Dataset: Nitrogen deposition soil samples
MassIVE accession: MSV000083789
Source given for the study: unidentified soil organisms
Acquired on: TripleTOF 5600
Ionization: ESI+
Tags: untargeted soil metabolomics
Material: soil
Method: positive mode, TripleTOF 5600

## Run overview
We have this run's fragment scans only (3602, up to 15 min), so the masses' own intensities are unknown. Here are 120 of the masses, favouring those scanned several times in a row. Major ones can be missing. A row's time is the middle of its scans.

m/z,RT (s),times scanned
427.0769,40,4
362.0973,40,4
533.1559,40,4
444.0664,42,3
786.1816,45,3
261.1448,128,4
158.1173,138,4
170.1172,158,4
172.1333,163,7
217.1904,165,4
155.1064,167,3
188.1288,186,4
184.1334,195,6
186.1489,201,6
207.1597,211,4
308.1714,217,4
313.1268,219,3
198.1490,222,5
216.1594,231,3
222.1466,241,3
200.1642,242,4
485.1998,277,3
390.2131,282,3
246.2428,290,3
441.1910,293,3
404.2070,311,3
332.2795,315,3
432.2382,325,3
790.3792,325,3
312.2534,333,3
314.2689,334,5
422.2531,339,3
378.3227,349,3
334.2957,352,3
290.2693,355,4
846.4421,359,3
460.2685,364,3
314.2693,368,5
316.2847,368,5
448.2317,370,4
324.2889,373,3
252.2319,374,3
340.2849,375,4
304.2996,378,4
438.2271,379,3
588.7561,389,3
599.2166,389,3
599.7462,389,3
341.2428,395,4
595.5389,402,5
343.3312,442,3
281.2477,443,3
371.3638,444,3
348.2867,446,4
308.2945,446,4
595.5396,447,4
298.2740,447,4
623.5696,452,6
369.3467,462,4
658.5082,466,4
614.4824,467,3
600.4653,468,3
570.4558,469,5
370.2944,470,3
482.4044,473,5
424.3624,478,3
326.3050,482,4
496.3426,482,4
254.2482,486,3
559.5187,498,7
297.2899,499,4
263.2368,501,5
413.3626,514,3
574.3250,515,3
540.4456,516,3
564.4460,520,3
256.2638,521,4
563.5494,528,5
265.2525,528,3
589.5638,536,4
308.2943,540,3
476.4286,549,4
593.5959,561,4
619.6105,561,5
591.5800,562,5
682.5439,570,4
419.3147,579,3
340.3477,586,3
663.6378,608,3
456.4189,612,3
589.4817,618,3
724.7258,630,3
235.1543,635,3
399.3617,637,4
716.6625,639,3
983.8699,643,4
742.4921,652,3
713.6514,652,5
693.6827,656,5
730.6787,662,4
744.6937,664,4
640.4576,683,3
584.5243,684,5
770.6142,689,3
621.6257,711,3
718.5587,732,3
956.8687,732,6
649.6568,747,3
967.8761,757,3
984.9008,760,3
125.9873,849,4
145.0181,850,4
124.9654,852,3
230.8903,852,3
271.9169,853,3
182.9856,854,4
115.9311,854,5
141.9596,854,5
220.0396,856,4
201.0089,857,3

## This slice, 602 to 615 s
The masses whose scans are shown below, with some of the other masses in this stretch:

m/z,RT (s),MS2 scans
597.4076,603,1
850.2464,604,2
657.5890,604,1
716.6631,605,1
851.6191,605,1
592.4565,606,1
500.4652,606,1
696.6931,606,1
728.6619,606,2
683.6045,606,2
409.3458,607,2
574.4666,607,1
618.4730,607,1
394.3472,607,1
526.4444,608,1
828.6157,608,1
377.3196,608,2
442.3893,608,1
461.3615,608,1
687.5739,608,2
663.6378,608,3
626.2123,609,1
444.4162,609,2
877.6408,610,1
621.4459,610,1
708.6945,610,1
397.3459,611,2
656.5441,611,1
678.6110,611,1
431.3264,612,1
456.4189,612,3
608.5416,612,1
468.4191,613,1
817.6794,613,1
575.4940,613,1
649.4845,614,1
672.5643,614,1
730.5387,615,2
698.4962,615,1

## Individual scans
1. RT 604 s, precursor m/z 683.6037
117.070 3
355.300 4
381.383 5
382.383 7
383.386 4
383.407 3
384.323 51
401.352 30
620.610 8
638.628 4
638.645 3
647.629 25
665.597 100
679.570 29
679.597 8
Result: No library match. Formula candidates: C39H79N4O5+ 0.08. Neutral losses: H2O to 665.597, HCl to 647.629.

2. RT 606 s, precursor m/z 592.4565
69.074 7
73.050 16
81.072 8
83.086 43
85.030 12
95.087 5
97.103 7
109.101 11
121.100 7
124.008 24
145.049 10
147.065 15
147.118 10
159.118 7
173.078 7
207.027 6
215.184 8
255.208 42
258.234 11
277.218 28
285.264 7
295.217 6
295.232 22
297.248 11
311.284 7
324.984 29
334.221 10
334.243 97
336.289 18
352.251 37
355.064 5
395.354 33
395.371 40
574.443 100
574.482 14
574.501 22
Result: Ion formula C35H62NO6+; adduct and structure open. (p = 0.91). Class: Steroids and steroid derivatives. A better scan would help confirm this.
Peak formulas, by exact mass: m/z 83.086 C6H11+ | m/z 95.087 C7H11+ | m/z 109.101 C8H13+ | m/z 121.100 C9H13+ | m/z 145.049 C6H9O4+ | m/z 147.065 C6H11O4+ | m/z 147.118 C11H15+ | m/z 159.118 C12H15+ | m/z 277.218 C18H29O2+ | m/z 334.221 C16H32NO6+ | m/z 336.289 C21H38NO2+ | m/z 352.251 C20H34NO4+ | m/z 395.354 C25H47O3+ | m/z 395.371 C29H47+ | m/z 574.443 C35H60NO5+

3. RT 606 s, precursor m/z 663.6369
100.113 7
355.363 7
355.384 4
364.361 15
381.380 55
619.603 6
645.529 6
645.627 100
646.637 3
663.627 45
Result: C42H83N2O3+; most likely C42H82N2O3 as [M+H]+. No structure assigned. (p = 0.75). Class: Fatty Acyls.
Peak formulas, by exact mass: m/z 100.113 C6H14N+ | m/z 364.361 C24H46NO+ | m/z 619.603 C41H79O3+ | m/z 645.627 C42H81N2O2+
Possible structures (probability): CCCCCCC(O)CCCCCCCCCCC(=O)NCCCCCCNC(=O)CCCCCCCCCCC(O)CCCCCC as [M+H-H2O]+ (0.06) | CCCCCCCCC=CCCCCCCCC(=O)NCCCCCCNC(=O)CCCCCCCCCCC(O)CCCCCC as [M+H]+ (in silico) (0.06) | other (0.88)

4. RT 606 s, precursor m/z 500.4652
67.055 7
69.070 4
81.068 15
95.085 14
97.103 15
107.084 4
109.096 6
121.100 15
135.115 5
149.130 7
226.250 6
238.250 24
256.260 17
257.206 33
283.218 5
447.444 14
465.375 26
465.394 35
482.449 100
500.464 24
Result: Ion formula C30H62NO4+; adduct and structure open. A better scan would help confirm this.

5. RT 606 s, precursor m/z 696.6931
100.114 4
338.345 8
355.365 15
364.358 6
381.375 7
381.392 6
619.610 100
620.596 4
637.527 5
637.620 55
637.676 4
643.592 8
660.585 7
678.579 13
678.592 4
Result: Reads as inorganic or metal-containing ion. (p = 0.80)

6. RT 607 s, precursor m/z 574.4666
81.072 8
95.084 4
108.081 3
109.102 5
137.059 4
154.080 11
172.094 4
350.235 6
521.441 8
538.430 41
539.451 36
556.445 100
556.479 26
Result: Ion formula probably C32H64NO7+. A better scan would help confirm this. Much of the strong signal is not assigned to this ion.

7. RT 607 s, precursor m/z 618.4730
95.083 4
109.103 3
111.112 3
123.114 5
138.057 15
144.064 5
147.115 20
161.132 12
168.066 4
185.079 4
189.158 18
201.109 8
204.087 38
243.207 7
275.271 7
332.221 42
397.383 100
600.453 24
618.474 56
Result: Ion formula probably C37H64NO6+. A better scan would help confirm this. (p = 0.73).
Peak formulas, by exact mass: m/z 144.064 C6H10NO3+ | m/z 161.132 C12H17+ | m/z 204.087 C8H14NO5+ | m/z 332.221 C20H30NO3+ | m/z 397.383 C29H49+ | m/z 618.474 C37H64NO6+ precursor

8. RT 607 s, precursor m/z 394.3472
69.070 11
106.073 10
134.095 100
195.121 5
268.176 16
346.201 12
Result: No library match. Formula candidates: C28H44N+ 0.61. Assuming C28H44N+: fragments: 134.095 C9H12N+, 69.070 C5H9+.

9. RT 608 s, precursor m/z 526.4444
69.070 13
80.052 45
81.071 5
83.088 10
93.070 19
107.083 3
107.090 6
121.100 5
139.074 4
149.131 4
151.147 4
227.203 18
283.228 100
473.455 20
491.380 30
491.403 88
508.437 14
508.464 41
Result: Ion formula C31H60NO5+; adduct and structure open. A better scan would help confirm this.

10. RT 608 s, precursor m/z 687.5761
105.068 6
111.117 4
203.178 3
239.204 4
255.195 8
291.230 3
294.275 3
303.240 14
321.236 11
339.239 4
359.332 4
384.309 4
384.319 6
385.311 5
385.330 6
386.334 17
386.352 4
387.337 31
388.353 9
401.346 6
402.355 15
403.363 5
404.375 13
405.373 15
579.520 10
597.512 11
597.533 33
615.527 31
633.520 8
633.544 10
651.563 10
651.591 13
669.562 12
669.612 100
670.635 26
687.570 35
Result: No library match. No confident formula. Neutral losses: H2O to 669.562, 3 H2O to 633.544.

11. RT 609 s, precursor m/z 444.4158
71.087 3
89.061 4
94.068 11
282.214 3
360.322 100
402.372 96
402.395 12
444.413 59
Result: Ion formula probably C28H55NNaO+. Another ion of the same compound would help confirm this. (p = 0.50).
Peak formulas, by exact mass: m/z 360.322 C22H43NNaO+ | m/z 402.372 C25H49NNaO+ | m/z 444.413 C28H55NNaO+ precursor

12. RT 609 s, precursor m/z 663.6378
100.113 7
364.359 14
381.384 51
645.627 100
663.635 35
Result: Ion formula probably C42H83N2O3+. (p = 0.76). Class: Fatty Acyls.
Peak formulas, by exact mass: m/z 100.113 C6H14N+ | m/z 364.359 C24H46NO+ | m/z 381.384 C24H49N2O+ | m/z 645.627 C42H81N2O2+ | m/z 663.635 C42H83N2O3+ precursor

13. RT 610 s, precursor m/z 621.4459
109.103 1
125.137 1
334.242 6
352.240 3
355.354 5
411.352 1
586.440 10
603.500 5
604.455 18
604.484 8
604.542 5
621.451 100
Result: Ion formula probably C38H62NaO5+. Another ion of the same compound would help confirm this.

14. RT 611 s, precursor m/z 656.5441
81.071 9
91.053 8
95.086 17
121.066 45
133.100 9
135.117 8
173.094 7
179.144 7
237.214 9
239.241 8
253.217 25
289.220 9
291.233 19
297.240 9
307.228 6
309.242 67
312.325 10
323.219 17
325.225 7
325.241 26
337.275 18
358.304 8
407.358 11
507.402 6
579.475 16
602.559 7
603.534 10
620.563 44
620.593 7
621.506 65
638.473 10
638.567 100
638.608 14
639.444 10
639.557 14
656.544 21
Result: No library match. No confident formula. Neutral losses: H2O + NH3 to 621.506. Fragments with one fitting formula: 95.086 C7H11+, 81.071 C6H9+.

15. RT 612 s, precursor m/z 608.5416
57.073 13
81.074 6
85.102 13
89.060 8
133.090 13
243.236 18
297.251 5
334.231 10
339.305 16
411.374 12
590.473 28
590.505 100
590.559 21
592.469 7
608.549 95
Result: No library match. Formula candidates: C41H70NO2+ 0.26. Fragments with one fitting formula: 89.060 C4H9O2+, 85.102 C6H13+.

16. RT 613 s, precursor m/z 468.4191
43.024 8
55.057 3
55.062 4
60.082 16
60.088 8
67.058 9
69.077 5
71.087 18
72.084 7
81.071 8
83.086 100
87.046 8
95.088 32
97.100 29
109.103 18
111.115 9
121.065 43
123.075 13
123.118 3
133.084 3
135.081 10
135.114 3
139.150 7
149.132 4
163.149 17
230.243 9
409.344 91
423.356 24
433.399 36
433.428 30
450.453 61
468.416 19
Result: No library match. No confident formula. Neutral losses: C3H9N to 409.344. Fragments with one fitting formula: 163.149 C12H19+, 97.100 C7H13+, 87.046 C4H7O2+, 83.086 C6H11+, 81.071 C6H9+, 60.082 C3H10N+.

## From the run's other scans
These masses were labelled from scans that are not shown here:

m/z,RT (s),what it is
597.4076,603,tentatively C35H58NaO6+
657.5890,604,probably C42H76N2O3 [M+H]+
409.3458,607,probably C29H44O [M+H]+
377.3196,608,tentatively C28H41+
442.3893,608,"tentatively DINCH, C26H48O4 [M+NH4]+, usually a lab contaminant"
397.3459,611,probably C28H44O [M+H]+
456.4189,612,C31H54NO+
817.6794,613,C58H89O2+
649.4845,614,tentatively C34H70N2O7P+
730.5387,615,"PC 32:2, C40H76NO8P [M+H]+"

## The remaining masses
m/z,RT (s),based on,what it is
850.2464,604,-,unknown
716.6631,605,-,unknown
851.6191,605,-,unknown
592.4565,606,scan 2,probably C35H62NO6+
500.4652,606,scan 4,probably C30H62NO4+
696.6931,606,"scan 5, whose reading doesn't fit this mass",unknown
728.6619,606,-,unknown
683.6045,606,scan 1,unknown
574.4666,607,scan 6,tentatively C32H64NO7+ (the spectrum may be mixed)
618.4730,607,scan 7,tentatively C37H64NO6+
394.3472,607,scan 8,unknown
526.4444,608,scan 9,probably C31H60NO5+
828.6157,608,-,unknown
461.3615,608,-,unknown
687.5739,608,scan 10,unknown
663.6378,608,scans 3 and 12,probably C42H82N2O3 [M+H]+
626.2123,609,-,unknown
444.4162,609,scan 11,tentatively C28H55NNaO+
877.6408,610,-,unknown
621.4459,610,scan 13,tentatively C38H62NaO5+
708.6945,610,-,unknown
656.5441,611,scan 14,unknown
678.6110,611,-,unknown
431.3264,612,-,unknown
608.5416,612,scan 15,unknown
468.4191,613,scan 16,unknown
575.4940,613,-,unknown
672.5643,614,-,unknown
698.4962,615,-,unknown